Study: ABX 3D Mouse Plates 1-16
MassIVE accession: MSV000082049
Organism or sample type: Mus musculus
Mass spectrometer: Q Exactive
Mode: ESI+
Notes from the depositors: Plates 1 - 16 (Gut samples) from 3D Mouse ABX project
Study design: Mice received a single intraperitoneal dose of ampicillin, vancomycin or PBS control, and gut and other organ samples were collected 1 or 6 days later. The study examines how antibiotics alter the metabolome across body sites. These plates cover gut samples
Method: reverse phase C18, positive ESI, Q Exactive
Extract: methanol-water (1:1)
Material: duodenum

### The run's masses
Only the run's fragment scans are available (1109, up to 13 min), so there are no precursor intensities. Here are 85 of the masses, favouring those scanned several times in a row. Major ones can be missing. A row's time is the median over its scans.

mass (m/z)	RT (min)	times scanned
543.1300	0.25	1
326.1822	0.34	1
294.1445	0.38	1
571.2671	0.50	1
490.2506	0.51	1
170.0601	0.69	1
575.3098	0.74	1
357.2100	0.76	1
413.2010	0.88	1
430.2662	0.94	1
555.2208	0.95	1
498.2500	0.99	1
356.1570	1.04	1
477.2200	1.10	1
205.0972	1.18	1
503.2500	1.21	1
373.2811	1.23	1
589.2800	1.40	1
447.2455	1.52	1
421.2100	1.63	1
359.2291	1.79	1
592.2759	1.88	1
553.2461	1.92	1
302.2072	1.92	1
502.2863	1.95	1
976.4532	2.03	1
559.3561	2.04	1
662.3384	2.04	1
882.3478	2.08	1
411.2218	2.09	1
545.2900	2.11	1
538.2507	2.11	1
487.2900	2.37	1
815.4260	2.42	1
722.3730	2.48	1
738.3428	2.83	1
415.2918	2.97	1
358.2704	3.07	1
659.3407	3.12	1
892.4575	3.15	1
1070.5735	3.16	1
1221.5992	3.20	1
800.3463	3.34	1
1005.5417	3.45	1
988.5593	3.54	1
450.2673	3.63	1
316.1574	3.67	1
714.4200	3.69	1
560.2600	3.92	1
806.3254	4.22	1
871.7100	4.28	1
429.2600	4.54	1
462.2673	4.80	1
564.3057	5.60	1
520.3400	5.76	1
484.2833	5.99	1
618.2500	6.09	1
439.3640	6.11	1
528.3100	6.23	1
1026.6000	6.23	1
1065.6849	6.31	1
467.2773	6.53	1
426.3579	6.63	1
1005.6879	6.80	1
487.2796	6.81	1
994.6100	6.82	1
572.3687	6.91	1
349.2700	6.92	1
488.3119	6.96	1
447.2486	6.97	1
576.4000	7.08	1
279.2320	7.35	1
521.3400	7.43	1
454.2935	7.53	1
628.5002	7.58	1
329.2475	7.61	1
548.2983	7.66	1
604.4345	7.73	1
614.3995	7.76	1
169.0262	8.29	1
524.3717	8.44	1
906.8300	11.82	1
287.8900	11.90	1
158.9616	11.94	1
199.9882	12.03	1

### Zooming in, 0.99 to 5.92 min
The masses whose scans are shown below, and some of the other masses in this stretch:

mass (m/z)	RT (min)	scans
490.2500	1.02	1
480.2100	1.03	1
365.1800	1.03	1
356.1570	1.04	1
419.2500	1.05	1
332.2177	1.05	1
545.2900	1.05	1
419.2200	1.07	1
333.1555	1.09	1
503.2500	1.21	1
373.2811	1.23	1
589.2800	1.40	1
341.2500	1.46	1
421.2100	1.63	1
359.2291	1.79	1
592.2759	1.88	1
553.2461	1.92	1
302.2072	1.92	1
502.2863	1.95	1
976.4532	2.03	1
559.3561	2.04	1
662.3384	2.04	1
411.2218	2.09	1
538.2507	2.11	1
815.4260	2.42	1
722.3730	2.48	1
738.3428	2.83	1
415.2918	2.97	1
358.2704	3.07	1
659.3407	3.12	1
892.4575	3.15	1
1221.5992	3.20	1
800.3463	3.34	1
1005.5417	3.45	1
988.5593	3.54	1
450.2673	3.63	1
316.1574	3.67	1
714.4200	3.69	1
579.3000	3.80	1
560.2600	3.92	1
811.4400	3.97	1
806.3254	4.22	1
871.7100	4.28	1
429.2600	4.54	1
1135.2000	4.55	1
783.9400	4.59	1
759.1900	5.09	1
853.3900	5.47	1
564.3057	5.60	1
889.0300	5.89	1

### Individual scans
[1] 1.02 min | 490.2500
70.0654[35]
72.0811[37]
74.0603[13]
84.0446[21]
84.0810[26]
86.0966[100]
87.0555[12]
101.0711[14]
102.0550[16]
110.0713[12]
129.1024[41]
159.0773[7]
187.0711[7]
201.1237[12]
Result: Best ion formula, uncertain: C20H36N5O9+. (p = 0.53).
Peaks: 70.0654: C4H8N+ | 72.0811: C4H10N+ | 74.0603: C3H8NO+ | 84.0446: C4H6NO+ | 84.0810: C5H10N+ | 86.0966: C5H12N+ | 87.0555: C3H7N2O+ | 101.0711: C4H9N2O+ | 102.0550: C4H8NO2+ | 110.0713: C5H8N3+ | 159.0773: C6H11N2O3+ | 187.0711: C7H11N2O4+ | 201.1237: C9H17N2O3+

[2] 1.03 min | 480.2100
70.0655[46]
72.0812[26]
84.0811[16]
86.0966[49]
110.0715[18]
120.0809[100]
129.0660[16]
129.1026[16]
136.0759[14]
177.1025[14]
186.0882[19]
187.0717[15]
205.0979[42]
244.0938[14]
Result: Best ion formula, uncertain: C21H30N5O8+. (p = 0.55).
Peaks: 70.0655: C4H8N+ | 72.0812: C4H10N+ | 84.0811: C5H10N+ | 86.0966: C5H12N+ | 110.0715: C5H8N3+ | 120.0809: C8H10N+ | 129.0660: C5H9N2O2+ | 136.0759: C8H10NO+ | 177.1025: C10H13N2O+ | 186.0882: C7H12N3O3+ | 187.0717: C7H11N2O4+ | 205.0979: C11H13N2O2+ | 244.0938: C9H14N3O5+

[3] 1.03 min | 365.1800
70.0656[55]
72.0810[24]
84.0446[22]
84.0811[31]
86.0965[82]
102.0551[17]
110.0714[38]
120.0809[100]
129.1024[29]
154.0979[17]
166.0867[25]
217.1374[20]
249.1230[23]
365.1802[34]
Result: Best ion formula, uncertain: C15H26N4NaO5+. This spectrum alone may not be enough to confirm it. (p = 0.77).
Peaks: 70.0656: C4H8N+ | 72.0810: C4H10N+ | 84.0446: C4H6NO+ | 84.0811: C5H10N+ | 86.0965: C5H12N+ | 102.0551: C4H8NO2+ | 110.0714: C5H8N3+ | 120.0809: C8H10N+ | 154.0979: C7H12N3O+ | 166.0867: C9H12NO2+ (C6H14N3NaO3 lost) | 249.1230: C13H17N2O3+ | 365.1802: C15H26N4NaO5+ precursor

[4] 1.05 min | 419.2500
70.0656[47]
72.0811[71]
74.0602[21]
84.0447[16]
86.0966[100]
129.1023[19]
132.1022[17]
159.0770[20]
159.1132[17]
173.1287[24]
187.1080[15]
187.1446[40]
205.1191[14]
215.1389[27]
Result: Best ion formula, uncertain: C18H35N4O7+. (p = 0.69).
Peaks: 70.0656: C4H8N+ | 72.0811: C4H10N+ | 74.0602: C3H8NO+ | 84.0447: C4H6NO+ | 86.0966: C5H12N+ | 132.1022: C6H14NO2+ | 159.0770: C6H11N2O3+ | 159.1132: C7H15N2O2+ | 173.1287: C8H17N2O2+ | 187.1080: C8H15N2O3+ | 187.1446: C9H19N2O2+ | 205.1191: C8H17N2O4+ | 215.1389: C10H19N2O3+

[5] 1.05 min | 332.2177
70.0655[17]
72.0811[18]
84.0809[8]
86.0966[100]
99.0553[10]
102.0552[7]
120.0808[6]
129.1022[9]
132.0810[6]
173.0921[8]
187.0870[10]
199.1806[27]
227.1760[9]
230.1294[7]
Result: Ion C15H30N3O5+, likely [M+H]+ of C15H29N3O5; structure open. (p = 0.98).
Peaks: 70.0655: C4H8N+ | 72.0811: C4H10N+ | 84.0809: C5H10N+ | 86.0966: C5H12N+ | 99.0553: C4H7N2O+ | 102.0552: C4H8NO2+ | 120.0808: C8H10N+ | 132.0810: C9H10N+ | 173.0921: C7H13N2O3+ (C8H17NO2 lost) | 199.1806: C11H23N2O+ (C4H7NO4 lost) | 227.1760: C12H23N2O2+ (C3H7NO3 lost) | 230.1294: C13H16N3O+
Structure candidates for C15H29N3O5 [M+H]+, most likely first: Leu-Leu-Ser, CC(C)CC(N)C(=O)NC(CC(C)C)C(=O)NC(CO)C(=O)O, p=0.15 | Ile-Leu-Ser, CCC(C)C(N)C(=O)NC(CC(C)C)C(=O)NC(CO)C(=O)O, p=0.07 | Leu-Ile-Ser, CCC(C)C(NC(=O)C(N)CC(C)C)C(=O)NC(CO)C(=O)O, p=0.06 | not listed, p=0.72

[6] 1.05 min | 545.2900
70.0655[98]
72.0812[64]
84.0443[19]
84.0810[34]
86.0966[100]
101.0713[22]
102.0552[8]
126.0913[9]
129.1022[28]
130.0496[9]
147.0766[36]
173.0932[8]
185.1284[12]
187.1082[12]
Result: Small ions: 147.0766 C5H11N2O3+, 130.0496 C5H8NO3+, 126.0913 C7H12NO+, 102.0552 C4H8NO2+, 101.0713 C4H9N2O+, 86.0966 C5H12N+, 84.0810 C5H10N+, 84.0443 C4H6NO+, 72.0812 C4H10N+, 70.0655 C4H8N+.

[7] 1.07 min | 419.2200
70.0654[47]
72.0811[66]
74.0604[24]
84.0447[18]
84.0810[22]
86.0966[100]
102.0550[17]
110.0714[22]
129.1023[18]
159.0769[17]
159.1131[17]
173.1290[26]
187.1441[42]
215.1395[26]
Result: Tentative formulas, best first: C19H35N2O6S+, score 0.11. Small ions: 173.1290 C8H17N2O2+, 159.1131 C7H15N2O2+, 159.0769 C6H11N2O3+, 110.0714 C5H8N3+, 102.0550 C4H8NO2+, 86.0966 C5H12N+, 84.0810 C5H10N+, 84.0447 C4H6NO+, 74.0604 C3H8NO+, 72.0811 C4H10N+, 70.0654 C4H8N+.

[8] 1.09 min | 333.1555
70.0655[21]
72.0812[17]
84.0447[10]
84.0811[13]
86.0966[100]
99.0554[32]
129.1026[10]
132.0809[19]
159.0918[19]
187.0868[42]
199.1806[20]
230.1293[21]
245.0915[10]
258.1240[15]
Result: Likely CC(N)C(=O)NC(Cc1c[nH]c2ccccc12)C(=O)NCC(=O)O or a close isomer (C16H20N4O4, [M+H]+). (p = 0.74). Class: Polypeptides.
Peaks: 70.0655: C4H8N+ | 72.0812: C4H10N+ | 84.0447: C4H6NO+ | 84.0811: C5H10N+ | 86.0966: C5H12N+ | 99.0554: C4H7N2O+ | 132.0809: C9H10N+ | 159.0918: C10H11N2+ (C6H10N2O4 lost) | 187.0868: C11H11N2O+ (C5H10N2O3 lost) | 230.1293: C13H16N3O+ (C3H5NO3 lost) | 245.0915: C13H13N2O3+ (C3H8N2O lost) | 258.1240: C14H16N3O2+ (C2H5NO2 lost)

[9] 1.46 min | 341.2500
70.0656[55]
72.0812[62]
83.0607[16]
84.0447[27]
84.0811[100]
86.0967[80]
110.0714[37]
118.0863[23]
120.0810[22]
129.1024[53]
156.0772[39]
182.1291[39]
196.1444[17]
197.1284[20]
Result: Small ions: 120.0810 C8H10N+, 118.0863 C5H12NO2+, 110.0714 C5H8N3+, 86.0967 C5H12N+, 84.0811 C5H10N+, 84.0447 C4H6NO+, 83.0607 C4H7N2+, 72.0812 C4H10N+, 70.0656 C4H8N+.

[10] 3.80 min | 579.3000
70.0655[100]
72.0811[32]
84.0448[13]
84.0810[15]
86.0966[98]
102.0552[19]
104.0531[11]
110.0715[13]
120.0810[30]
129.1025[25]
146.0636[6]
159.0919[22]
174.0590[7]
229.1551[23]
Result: Tentative formulas, best first: C32H43N4O4S+, score 0.09. Small ions: 159.0919 C10H11N2+, 120.0810 C8H10N+, 110.0715 C5H8N3+, 102.0552 C4H8NO2+, 86.0966 C5H12N+, 84.0810 C5H10N+, 84.0448 C4H6NO+, 72.0811 C4H10N+, 70.0655 C4H8N+.

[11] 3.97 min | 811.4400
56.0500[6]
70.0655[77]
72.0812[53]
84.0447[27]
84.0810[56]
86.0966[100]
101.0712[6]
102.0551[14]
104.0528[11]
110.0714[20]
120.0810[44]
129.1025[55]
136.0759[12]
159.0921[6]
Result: Small ions: 159.0921 C10H11N2+, 136.0759 C8H10NO+, 120.0810 C8H10N+, 110.0714 C5H8N3+, 102.0551 C4H8NO2+, 101.0712 C4H9N2O+, 86.0966 C5H12N+, 84.0810 C5H10N+, 84.0447 C4H6NO+, 72.0812 C4H10N+, 70.0655 C4H8N+, 56.0500 C3H6N+.

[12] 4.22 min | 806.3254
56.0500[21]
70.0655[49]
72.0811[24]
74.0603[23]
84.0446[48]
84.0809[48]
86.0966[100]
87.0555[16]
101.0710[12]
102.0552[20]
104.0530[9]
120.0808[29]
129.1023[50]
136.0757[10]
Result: Small ions: 136.0757 C8H10NO+, 120.0808 C8H10N+, 102.0552 C4H8NO2+, 101.0710 C4H9N2O+, 87.0555 C3H7N2O+, 86.0966 C5H12N+, 84.0809 C5H10N+, 84.0446 C4H6NO+, 74.0603 C3H8NO+, 72.0811 C4H10N+, 70.0655 C4H8N+, 56.0500 C3H6N+.

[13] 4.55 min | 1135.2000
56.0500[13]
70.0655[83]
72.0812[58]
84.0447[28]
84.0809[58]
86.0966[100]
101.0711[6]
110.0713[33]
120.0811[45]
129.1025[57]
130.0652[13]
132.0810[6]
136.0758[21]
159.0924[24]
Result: Small ions: 159.0924 C10H11N2+, 136.0758 C8H10NO+, 132.0810 C9H10N+, 130.0652 C9H8N+, 120.0811 C8H10N+, 110.0713 C5H8N3+, 101.0711 C4H9N2O+, 86.0966 C5H12N+, 84.0809 C5H10N+, 84.0447 C4H6NO+, 72.0812 C4H10N+, 70.0655 C4H8N+, 56.0500 C3H6N+.

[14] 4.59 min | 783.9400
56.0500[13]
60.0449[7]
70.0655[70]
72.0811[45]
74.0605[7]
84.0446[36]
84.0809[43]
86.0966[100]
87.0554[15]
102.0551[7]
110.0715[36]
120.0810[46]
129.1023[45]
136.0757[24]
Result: Small ions: 136.0757 C8H10NO+, 120.0810 C8H10N+, 110.0715 C5H8N3+, 102.0551 C4H8NO2+, 87.0554 C3H7N2O+, 86.0966 C5H12N+, 84.0809 C5H10N+, 84.0446 C4H6NO+, 74.0605 C3H8NO+, 72.0811 C4H10N+, 70.0655 C4H8N+, 60.0449 C2H6NO+, 56.0500 C3H6N+.

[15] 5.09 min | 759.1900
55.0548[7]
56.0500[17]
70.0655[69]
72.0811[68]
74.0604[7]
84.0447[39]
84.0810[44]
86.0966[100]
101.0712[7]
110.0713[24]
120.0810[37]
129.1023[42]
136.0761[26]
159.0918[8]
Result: Tentative formulas, best first: C22H39N4O25+, score 0.55. If right, neutral C22H38N4O25, [M+H]+. If C22H39N4O25+: fragment formulas: 159.0918 C10H11N2+, 136.0761 C8H10NO+, 120.0810 C8H10N+, 110.0713 C5H8N3+, 101.0712 C4H9N2O+, 86.0966 C5H12N+, 84.0810 C5H10N+, 84.0447 C4H6NO+, 74.0604 C3H8NO+, 72.0811 C4H10N+, 70.0655 C4H8N+, 56.0500 C3H6N+, 55.0548 C4H7+.

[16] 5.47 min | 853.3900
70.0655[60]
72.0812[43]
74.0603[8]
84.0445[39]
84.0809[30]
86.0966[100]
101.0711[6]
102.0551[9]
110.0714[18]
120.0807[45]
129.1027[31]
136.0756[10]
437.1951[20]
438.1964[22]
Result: Small ions: 136.0756 C8H10NO+, 120.0807 C8H10N+, 110.0714 C5H8N3+, 102.0551 C4H8NO2+, 101.0711 C4H9N2O+, 86.0966 C5H12N+, 84.0809 C5H10N+, 84.0445 C4H6NO+, 74.0603 C3H8NO+, 72.0812 C4H10N+, 70.0655 C4H8N+.

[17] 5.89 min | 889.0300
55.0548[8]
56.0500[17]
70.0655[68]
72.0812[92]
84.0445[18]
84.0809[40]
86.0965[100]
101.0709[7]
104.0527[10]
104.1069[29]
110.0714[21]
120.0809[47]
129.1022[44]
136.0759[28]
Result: Small ions: 136.0759 C8H10NO+, 120.0809 C8H10N+, 110.0714 C5H8N3+, 104.1069 C5H14NO+, 101.0709 C4H9N2O+, 86.0965 C5H12N+, 84.0809 C5H10N+, 84.0445 C4H6NO+, 72.0812 C4H10N+, 70.0655 C4H8N+, 56.0500 C3H6N+, 55.0548 C4H7+.

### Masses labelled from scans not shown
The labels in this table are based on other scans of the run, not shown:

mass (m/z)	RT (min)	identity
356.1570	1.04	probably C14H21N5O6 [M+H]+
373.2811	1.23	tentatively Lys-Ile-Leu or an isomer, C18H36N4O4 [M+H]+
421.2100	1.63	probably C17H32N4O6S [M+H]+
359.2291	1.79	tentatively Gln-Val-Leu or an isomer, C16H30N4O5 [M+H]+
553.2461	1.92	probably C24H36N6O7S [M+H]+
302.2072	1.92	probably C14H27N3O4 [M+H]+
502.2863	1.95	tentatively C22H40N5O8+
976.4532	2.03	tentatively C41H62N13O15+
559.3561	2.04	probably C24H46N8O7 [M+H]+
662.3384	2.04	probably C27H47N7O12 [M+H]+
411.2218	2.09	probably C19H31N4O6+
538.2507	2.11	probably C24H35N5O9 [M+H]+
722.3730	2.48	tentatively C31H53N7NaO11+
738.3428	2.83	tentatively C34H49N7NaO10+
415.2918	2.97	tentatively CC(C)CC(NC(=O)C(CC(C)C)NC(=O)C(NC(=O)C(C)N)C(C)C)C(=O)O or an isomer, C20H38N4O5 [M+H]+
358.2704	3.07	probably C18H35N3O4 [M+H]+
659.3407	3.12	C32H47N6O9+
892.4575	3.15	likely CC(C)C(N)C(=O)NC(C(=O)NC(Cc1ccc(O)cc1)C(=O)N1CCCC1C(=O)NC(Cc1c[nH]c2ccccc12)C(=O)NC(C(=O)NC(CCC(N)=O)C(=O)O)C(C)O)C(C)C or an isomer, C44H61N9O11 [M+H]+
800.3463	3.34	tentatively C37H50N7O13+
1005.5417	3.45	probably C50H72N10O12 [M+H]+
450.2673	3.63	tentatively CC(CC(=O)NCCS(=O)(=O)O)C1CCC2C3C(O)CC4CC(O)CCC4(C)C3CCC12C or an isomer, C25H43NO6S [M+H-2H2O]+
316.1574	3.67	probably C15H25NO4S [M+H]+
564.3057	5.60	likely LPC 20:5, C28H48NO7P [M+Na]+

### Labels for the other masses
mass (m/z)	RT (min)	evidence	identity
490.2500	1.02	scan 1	tentatively C20H36N5O9+
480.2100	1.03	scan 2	tentatively C21H30N5O8+
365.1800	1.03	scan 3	tentatively C15H26N4NaO5+
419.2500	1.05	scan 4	tentatively C18H35N4O7+
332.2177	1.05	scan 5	probably C15H29N3O5 [M+H]+
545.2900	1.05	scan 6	unknown
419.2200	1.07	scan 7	unknown
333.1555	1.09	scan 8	likely CC(N)C(=O)NC(Cc1c[nH]c2ccccc12)C(=O)NCC(=O)O or an isomer, C16H20N4O4 [M+H]+
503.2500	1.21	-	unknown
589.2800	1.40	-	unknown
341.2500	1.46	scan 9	unknown
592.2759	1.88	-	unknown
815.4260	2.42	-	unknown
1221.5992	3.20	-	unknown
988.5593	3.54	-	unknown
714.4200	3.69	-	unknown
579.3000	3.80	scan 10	unknown
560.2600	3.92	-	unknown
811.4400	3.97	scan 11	unknown
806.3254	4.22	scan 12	unknown
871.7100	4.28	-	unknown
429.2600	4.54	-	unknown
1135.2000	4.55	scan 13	unknown
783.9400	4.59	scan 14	unknown
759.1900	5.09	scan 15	unknown
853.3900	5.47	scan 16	unknown
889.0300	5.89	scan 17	unknown